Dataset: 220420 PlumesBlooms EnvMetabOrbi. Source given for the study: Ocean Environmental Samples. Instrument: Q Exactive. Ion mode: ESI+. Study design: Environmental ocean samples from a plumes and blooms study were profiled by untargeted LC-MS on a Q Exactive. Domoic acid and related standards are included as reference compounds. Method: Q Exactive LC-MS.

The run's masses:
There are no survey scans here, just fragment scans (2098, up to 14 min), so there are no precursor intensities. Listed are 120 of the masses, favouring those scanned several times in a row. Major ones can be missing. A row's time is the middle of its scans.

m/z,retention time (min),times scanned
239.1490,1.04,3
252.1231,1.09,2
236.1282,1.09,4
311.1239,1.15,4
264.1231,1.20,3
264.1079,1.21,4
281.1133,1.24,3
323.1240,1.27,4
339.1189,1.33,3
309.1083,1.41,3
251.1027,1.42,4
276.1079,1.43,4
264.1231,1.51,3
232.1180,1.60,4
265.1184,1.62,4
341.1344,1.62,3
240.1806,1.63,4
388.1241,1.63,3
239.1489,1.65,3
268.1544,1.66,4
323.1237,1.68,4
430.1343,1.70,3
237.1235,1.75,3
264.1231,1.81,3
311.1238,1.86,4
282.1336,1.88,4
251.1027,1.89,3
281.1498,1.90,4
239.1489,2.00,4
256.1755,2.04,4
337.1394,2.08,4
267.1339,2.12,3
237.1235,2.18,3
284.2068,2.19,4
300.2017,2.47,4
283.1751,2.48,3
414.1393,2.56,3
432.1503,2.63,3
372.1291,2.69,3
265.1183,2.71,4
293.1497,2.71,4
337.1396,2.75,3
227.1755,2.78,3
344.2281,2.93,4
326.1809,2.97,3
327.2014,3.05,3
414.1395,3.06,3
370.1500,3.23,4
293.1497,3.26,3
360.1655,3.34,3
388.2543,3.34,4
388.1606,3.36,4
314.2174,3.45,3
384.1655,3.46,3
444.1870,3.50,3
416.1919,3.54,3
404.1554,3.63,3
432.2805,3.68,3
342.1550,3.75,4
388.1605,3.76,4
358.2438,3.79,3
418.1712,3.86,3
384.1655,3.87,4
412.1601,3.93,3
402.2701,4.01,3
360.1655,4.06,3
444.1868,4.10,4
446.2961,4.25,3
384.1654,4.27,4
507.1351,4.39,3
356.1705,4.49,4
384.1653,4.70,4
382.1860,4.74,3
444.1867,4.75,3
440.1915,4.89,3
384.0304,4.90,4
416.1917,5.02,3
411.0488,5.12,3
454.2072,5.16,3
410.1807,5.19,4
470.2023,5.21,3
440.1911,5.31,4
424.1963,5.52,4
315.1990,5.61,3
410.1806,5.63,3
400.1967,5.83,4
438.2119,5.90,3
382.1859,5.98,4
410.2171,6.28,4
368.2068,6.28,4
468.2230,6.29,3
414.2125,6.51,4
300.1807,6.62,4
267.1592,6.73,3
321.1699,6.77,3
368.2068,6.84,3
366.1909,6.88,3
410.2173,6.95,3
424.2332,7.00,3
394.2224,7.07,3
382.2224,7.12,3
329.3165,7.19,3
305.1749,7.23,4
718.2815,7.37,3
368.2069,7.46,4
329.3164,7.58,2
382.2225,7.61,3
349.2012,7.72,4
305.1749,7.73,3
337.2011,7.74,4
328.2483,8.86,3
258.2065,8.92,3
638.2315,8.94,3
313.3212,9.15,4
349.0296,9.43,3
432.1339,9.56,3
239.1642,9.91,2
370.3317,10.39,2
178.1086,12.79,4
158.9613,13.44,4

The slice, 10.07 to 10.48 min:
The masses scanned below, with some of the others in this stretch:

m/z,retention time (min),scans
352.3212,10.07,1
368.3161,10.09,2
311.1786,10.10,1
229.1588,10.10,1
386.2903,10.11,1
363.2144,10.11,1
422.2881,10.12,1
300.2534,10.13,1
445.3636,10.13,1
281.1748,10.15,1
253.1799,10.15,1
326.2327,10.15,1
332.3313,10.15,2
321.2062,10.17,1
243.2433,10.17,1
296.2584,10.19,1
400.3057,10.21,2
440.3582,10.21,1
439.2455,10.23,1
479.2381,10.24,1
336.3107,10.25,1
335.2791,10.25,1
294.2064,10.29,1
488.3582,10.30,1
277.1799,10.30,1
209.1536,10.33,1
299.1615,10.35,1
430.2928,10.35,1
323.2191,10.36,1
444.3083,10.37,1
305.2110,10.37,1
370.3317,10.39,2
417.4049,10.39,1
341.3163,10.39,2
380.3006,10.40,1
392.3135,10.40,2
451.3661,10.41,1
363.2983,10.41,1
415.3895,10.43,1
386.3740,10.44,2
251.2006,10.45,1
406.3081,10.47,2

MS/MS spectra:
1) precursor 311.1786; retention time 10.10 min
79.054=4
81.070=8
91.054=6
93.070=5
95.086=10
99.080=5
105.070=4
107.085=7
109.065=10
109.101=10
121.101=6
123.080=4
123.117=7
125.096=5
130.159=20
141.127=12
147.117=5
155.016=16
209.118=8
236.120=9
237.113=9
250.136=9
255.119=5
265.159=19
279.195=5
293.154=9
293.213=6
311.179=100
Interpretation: [M+H]+ of C16H26N2O2S; a weak lead is N,N-dibutyl-N'-(4-methylphenyl)sulfonylmethanimidamide, CCCCN(C=NS(=O)(=O)c1ccc(C)cc1)CCCC or something close to it. A better scan would help confirm this.
Peaks:
  m/z 79.054 C6H7+
  m/z 81.070 C6H9+
  m/z 91.054 C7H7+
  m/z 93.070 C7H9+
  m/z 95.086 C7H11+
  m/z 99.080 C6H11O+
  m/z 105.070 C8H9+
  m/z 107.085 C8H11+
  m/z 109.065 C7H9O+
  m/z 109.101 C8H13+
  m/z 121.101 C9H13+
  m/z 123.080 C8H11O+
  m/z 123.117 C9H15+
  m/z 125.096 C8H13O+
  m/z 130.159 C8H20N+
  m/z 141.127 C9H17O+
  m/z 147.117 C11H15+
  m/z 155.016 C7H7O2S+
  m/z 311.179 C16H27N2O2S+ precursor
Ranked candidates for C16H26N2O2S [M+H]+:
  0.33 N,N-dibutyl-N'-(4-methylphenyl)sulfonylmethanimidamide, CCCCN(C=NS(=O)(=O)c1ccc(C)cc1)CCCC
  0.67 none of these

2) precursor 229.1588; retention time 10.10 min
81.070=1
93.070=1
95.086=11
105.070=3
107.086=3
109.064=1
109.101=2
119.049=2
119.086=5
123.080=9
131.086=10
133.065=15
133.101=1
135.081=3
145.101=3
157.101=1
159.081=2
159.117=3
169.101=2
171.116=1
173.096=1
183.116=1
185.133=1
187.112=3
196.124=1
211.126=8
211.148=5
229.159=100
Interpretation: Ion formula C16H21O+; adduct and structure open.
Peaks:
  m/z 81.070 C6H9+
  m/z 93.070 C7H9+
  m/z 95.086 C7H11+
  m/z 105.070 C8H9+
  m/z 107.086 C8H11+
  m/z 109.064 C7H9O+
  m/z 109.101 C8H13+
  m/z 119.049 C8H7O+
  m/z 119.086 C9H11+
  m/z 123.080 C8H11O+
  m/z 131.086 C10H11+
  m/z 133.065 C9H9O+
  m/z 133.101 C10H13+
  m/z 135.081 C9H11O+
  m/z 145.101 C11H13+
  m/z 157.101 C12H13+
  m/z 159.081 C11H11O+
  m/z 159.117 C12H15+
  m/z 169.101 C13H13+
  m/z 171.116 C13H15+
  m/z 173.096 C12H13O+
  m/z 183.116 C14H15+
  m/z 185.133 C14H17+
  m/z 187.112 C13H15O+
  m/z 211.148 C16H19+
  m/z 229.159 C16H21O+ precursor

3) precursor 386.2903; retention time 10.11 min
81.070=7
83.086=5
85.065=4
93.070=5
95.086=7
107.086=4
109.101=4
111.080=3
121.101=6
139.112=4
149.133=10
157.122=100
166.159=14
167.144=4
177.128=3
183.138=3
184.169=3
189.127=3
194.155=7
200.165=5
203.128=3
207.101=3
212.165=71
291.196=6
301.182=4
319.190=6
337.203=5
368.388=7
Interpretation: Ion formula probably C21H40NO5+.
Peaks:
  m/z 81.070 C6H9+
  m/z 83.086 C6H11+
  m/z 93.070 C7H9+
  m/z 95.086 C7H11+
  m/z 107.086 C8H11+
  m/z 121.101 C9H13+
  m/z 139.112 C9H15O+
  m/z 149.133 C11H17+
  m/z 157.122 C9H17O2+
  m/z 166.159 C11H20N+
  m/z 167.144 C11H19O+
  m/z 194.155 C12H20NO+
  m/z 200.165 C11H22NO2+
  m/z 212.165 C12H22NO2+
  m/z 291.196 C18H27O3+

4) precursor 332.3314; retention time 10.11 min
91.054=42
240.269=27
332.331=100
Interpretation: [M]+ of C23H42N: Benzyl-dimethyl-tetradecylammonium, CCCCCCCCCCCCCC[N+](C)(C)Cc1ccccc1, or an isomer much like it. Class: Benzene and substituted derivatives.
Peaks:
  m/z 91.054 C7H7+
  m/z 240.269 C16H34N+
  m/z 332.331 C23H42N+ precursor

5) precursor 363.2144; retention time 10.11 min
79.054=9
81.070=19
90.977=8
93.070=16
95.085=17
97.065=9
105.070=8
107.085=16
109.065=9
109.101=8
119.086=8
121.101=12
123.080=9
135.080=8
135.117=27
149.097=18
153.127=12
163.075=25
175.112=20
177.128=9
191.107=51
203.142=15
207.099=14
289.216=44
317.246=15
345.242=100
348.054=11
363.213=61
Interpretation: Ion formula probably C19H32NaO5+. This ion alone may not settle the call.
Peaks:
  m/z 79.054 C6H7+
  m/z 81.070 C6H9+
  m/z 93.070 C7H9+
  m/z 95.085 C7H11+
  m/z 97.065 C6H9O+
  m/z 105.070 C8H9+
  m/z 107.085 C8H11+
  m/z 109.065 C7H9O+
  m/z 109.101 C8H13+
  m/z 119.086 C9H11+
  m/z 121.101 C9H13+
  m/z 123.080 C8H11O+
  m/z 135.080 C9H11O+
  m/z 135.117 C10H15+
  m/z 149.097 C10H13O+
  m/z 153.127 C10H17O+
  m/z 163.075 C10H11O2+
  m/z 175.112 C12H15O+
  m/z 177.128 C12H17O+
  m/z 191.107 C12H15O2+
  m/z 203.142 C14H19O+
  m/z 207.099 C10H16NaO3+
  m/z 289.216 C19H29O2+
  m/z 363.213 C19H32NaO5+ precursor

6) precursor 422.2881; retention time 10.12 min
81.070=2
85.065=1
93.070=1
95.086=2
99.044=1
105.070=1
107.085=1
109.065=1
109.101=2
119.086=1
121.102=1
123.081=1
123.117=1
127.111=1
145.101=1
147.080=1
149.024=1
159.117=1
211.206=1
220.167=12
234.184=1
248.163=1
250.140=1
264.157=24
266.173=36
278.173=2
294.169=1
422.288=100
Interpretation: Ion formula probably C22H41NNaO5+. This ion alone may not settle the call.
Peaks:
  m/z 81.070 C6H9+
  m/z 95.086 C7H11+
  m/z 109.101 C8H13+
  m/z 211.206 C14H27O+
  m/z 220.167 C12H23NNaO+
  m/z 264.157 C13H23NNaO3+
  m/z 266.173 C13H25NNaO3+
  m/z 278.173 C14H25NNaO3+
  m/z 422.288 C22H41NNaO5+ precursor

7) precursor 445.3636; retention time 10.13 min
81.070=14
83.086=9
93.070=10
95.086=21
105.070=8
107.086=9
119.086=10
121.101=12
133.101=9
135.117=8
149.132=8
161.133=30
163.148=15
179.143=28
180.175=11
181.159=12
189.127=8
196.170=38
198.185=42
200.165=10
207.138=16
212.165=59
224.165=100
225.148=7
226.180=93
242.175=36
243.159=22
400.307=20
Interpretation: Losses from the precursor: C2H7N to 400.307. Tentative formulas, best first: C24H49N2O5+ 0.81. If C24H49N2O5+: peaks explained: 400.307 C22H42NO5+, 243.159 C13H23O4+, 242.175 C13H24NO3+, 226.180 C13H24NO2+, 225.148 C13H21O3+, 224.165 C13H22NO2+, 212.165 C12H22NO2+, 207.138 C13H19O2+, 200.165 C11H22NO2+, 198.185 C12H24NO+, 196.170 C12H22NO+, 189.127 C13H17O+, 181.159 C12H21O+, 180.175 C12H22N+, 179.143 C12H19O+, 163.148 C12H19+, 161.133 C12H17+, 149.132 C11H17+, 135.117 C10H15+, 133.101 C10H13+, 121.101 C9H13+, 119.086 C9H11+, 107.086 C8H11+, 105.070 C8H9+, 95.086 C7H11+, 93.070 C7H9+, 83.086 C6H11+, 81.070 C6H9+. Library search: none.

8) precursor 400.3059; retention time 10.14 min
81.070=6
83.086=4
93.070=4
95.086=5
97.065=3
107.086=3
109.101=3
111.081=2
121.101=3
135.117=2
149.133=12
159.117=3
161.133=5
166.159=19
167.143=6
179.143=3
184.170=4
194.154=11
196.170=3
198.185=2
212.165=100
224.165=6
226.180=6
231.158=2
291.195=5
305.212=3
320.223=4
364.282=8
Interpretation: Ion formula probably C22H42NO5+.
Peaks:
  m/z 81.070 C6H9+
  m/z 83.086 C6H11+
  m/z 93.070 C7H9+
  m/z 95.086 C7H11+
  m/z 149.133 C11H17+
  m/z 161.133 C12H17+
  m/z 166.159 C11H20N+
  m/z 167.143 C11H19O+
  m/z 184.170 C11H22NO+
  m/z 194.154 C12H20NO+
  m/z 212.165 C12H22NO2+
  m/z 224.165 C13H22NO2+
  m/z 226.180 C13H24NO2+
  m/z 320.223 C19H30NO3+

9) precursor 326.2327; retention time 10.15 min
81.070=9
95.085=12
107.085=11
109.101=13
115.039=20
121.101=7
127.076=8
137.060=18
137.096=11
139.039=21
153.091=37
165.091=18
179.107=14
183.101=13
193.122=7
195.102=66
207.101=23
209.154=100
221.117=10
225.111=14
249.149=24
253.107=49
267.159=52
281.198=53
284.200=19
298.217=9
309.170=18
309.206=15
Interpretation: C18H32NO4+; most likely C18H28O4 as [M+NH4]+. No structure assigned.
Peaks:
  m/z 81.070 C6H9+
  m/z 95.085 C7H11+
  m/z 107.085 C8H11+
  m/z 109.101 C8H13+
  m/z 115.039 C5H7O3+
  m/z 121.101 C9H13+
  m/z 127.076 C7H11O2+
  m/z 137.060 C8H9O2+
  m/z 137.096 C9H13O+
  m/z 139.039 C7H7O3+
  m/z 153.091 C9H13O2+
  m/z 165.091 C10H13O2+
  m/z 179.107 C11H15O2+
  m/z 183.101 C10H15O3+
  m/z 193.122 C12H17O2+
  m/z 195.102 C11H15O3+
  m/z 209.154 C13H21O2+
  m/z 249.149 C15H21O3+
  m/z 267.159 C15H23O4+
  m/z 309.206 C18H29O4+

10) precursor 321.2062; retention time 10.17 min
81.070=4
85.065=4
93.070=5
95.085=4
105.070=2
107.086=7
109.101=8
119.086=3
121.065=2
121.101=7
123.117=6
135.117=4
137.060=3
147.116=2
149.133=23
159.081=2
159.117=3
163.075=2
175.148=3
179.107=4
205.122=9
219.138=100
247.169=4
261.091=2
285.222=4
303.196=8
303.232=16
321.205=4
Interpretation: Ion formula probably C19H29O4+. A better scan would help confirm this.
Peaks:
  m/z 85.065 C5H9O+
  m/z 93.070 C7H9+
  m/z 95.085 C7H11+
  m/z 107.086 C8H11+
  m/z 109.101 C8H13+
  m/z 121.101 C9H13+
  m/z 123.117 C9H15+
  m/z 149.133 C11H17+
  m/z 205.122 C13H17O2+
  m/z 219.138 C14H19O2+
  m/z 303.196 C19H27O3+
  m/z 321.205 C19H29O4+ precursor

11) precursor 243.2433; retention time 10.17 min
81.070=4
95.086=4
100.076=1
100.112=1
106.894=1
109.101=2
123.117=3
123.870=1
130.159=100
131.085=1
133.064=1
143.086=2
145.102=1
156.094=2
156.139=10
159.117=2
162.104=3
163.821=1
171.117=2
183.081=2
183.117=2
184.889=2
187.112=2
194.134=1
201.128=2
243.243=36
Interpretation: Ion formula probably C14H31N2O+. This ion alone may not settle the call.
Peaks:
  m/z 81.070 C6H9+
  m/z 130.159 C8H20N+
  m/z 156.139 C9H18NO+
  m/z 243.243 C14H31N2O+ precursor

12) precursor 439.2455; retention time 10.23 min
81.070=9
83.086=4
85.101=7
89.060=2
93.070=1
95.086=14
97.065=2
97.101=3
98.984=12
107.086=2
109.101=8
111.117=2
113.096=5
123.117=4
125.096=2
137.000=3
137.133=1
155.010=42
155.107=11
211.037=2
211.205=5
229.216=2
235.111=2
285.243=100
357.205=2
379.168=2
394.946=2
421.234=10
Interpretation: Ion formula C20H40O8P+; adduct and structure open. Class: Glycerophospholipids.
Peaks:
  m/z 81.070 C6H9+
  m/z 83.086 C6H11+
  m/z 85.101 C6H13+
  m/z 95.086 C7H11+
  m/z 98.984 H4O4P+
  m/z 109.101 C8H13+
  m/z 113.096 C7H13O+
  m/z 123.117 C9H15+
  m/z 155.010 C3H8O5P+
  m/z 155.107 C9H15O2+
  m/z 211.205 C14H27O+
  m/z 285.243 C17H33O3+
  m/z 421.234 C20H38O7P+

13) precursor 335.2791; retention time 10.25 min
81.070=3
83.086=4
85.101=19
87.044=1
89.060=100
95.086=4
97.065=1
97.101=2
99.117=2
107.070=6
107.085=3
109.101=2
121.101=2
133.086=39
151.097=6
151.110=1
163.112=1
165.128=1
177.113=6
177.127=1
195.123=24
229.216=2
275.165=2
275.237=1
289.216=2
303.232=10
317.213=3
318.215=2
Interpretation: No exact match. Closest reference: Tetraethyleneglycol monobutyl ether, CCCCOCCOCCOCCOCCO ([M+H]+ 251.1853), shifted by +84.0939 (+C6H12). So [M+H]+ of C18H38O5. The link is tentative.
Peaks:
  m/z 83.086 C6H11+
  m/z 87.044 C4H7O2+
  m/z 107.070 C4H11O3+
  m/z 151.097 C6H15O4+
  m/z 195.123 C8H19O5+
  m/z 229.216 C14H29O2+

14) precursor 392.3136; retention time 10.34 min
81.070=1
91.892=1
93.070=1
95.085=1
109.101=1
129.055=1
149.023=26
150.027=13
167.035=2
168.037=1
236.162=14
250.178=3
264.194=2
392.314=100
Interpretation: Ion formula C22H43NNaO3+; adduct and structure open. This ion alone may not settle the call.

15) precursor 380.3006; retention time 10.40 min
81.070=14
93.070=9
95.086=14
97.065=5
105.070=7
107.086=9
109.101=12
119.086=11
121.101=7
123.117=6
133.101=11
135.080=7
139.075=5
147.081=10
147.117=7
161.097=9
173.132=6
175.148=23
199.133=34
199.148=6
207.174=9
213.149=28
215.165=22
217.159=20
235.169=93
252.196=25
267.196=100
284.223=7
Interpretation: C19H42NO6+; most likely C19H38O6 as [M+NH4]+. No structure assigned. A better scan would help confirm this.
Peaks:
  m/z 81.070 C6H9+
  m/z 93.070 C7H9+
  m/z 95.086 C7H11+
  m/z 97.065 C6H9O+
  m/z 105.070 C8H9+
  m/z 107.086 C8H11+
  m/z 109.101 C8H13+
  m/z 119.086 C9H11+
  m/z 121.101 C9H13+
  m/z 123.117 C9H15+
  m/z 133.101 C10H13+
  m/z 135.080 C9H11O+
  m/z 139.075 C8H11O2+
  m/z 147.081 C10H11O+
  m/z 147.117 C11H15+
  m/z 161.097 C11H13O+
  m/z 173.132 C13H17+
  m/z 175.148 C13H19+
  m/z 199.133 C11H19O3+
  m/z 199.148 C15H19+
  m/z 207.174 C14H23O+
  m/z 267.196 C16H27O3+
  m/z 284.223 C16H30NO3+

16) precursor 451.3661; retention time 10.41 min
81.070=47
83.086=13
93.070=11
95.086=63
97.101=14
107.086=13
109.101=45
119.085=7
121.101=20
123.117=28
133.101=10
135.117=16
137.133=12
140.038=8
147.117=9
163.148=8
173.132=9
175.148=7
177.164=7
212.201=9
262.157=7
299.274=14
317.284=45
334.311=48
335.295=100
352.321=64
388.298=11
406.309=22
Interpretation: Losses from the precursor: C2H7N to 406.309. Low-mass fragments fit 173.132 C13H17+, 163.148 C12H19+, 147.117 C11H15+, 137.133 C10H17+, 135.117 C10H15+, 133.101 C10H13+, 123.117 C9H15+, 121.101 C9H13+, 119.085 C9H11+, 109.101 C8H13+, 107.086 C8H11+, 97.101 C7H13+, 95.086 C7H11+, 93.070 C7H9+, 83.086 C6H11+, 81.070 C6H9+. No formula scored well. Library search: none.

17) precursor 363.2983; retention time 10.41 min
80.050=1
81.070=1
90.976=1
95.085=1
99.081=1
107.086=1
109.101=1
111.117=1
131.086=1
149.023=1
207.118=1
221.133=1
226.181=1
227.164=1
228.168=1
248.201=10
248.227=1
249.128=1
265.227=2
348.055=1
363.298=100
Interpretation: Ion formula C20H40N2NaO2+; adduct and structure open. This ion alone may not settle the call.

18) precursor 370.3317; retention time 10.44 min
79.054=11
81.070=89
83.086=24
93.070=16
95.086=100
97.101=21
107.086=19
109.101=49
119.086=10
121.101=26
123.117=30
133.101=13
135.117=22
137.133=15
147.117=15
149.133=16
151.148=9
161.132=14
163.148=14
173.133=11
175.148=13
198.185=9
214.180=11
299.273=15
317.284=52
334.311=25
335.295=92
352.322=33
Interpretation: Ion formula C22H44NO3+; adduct and structure open.
Peaks:
  m/z 79.054 C6H7+
  m/z 81.070 C6H9+
  m/z 83.086 C6H11+
  m/z 93.070 C7H9+
  m/z 95.086 C7H11+
  m/z 97.101 C7H13+
  m/z 107.086 C8H11+
  m/z 109.101 C8H13+
  m/z 119.086 C9H11+
  m/z 121.101 C9H13+
  m/z 123.117 C9H15+
  m/z 133.101 C10H13+
  m/z 135.117 C10H15+
  m/z 137.133 C10H17+
  m/z 147.117 C11H15+
  m/z 149.133 C11H17+
  m/z 151.148 C11H19+
  m/z 161.132 C12H17+
  m/z 163.148 C12H19+
  m/z 173.133 C13H17+
  m/z 175.148 C13H19+
  m/z 198.185 C12H24NO+
  m/z 214.180 C12H24NO2+
  m/z 299.273 C22H35+
  m/z 317.284 C22H37O+
  m/z 334.311 C22H40NO+
  m/z 335.295 C22H39O2+
  m/z 352.322 C22H42NO2+

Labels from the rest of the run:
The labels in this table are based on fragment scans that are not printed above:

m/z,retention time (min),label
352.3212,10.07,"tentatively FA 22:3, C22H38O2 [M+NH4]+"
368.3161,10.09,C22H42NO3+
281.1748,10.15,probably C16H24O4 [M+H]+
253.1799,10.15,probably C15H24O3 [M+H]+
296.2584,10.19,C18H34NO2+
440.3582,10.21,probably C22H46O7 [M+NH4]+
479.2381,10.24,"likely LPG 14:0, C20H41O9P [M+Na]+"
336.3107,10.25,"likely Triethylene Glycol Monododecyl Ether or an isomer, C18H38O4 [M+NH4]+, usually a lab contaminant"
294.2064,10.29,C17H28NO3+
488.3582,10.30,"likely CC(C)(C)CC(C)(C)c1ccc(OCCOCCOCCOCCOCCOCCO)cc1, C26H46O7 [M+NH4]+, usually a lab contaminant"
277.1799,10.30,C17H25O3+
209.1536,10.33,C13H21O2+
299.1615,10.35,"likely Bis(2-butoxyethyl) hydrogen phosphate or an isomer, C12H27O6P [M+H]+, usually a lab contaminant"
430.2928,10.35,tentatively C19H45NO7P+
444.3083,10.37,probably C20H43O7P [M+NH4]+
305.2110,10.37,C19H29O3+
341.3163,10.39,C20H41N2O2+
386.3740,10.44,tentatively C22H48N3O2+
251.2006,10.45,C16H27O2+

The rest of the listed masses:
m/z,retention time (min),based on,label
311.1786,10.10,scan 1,"tentatively N,N-dibutyl-N'-(4-methylphenyl)sulfonylmethanimidamide or an isomer, C16H26N2O2S [M+H]+"
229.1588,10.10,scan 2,C16H21O+
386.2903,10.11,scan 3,tentatively C21H40NO5+
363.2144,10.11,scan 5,tentatively C19H32NaO5+
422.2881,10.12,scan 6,tentatively C22H41NNaO5+
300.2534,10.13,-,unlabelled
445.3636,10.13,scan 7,unlabelled
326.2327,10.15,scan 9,probably C18H28O4 [M+NH4]+
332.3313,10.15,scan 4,"Benzyl-dimethyl-tetradecylammonium or an isomer, C23H42N [M]+, usually a lab contaminant"
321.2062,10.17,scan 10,tentatively C19H29O4+
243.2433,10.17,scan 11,tentatively C14H31N2O+
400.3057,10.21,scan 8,tentatively C22H42NO5+
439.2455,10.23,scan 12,C20H40O8P+
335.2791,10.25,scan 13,probably C18H38O5 [M+H]+
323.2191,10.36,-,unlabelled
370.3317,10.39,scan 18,C22H44NO3+
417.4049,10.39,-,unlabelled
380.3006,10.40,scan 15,probably C19H38O6 [M+NH4]+
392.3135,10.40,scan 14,probably C22H43NNaO3+
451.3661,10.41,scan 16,unlabelled
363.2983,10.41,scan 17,probably C20H40N2NaO2+
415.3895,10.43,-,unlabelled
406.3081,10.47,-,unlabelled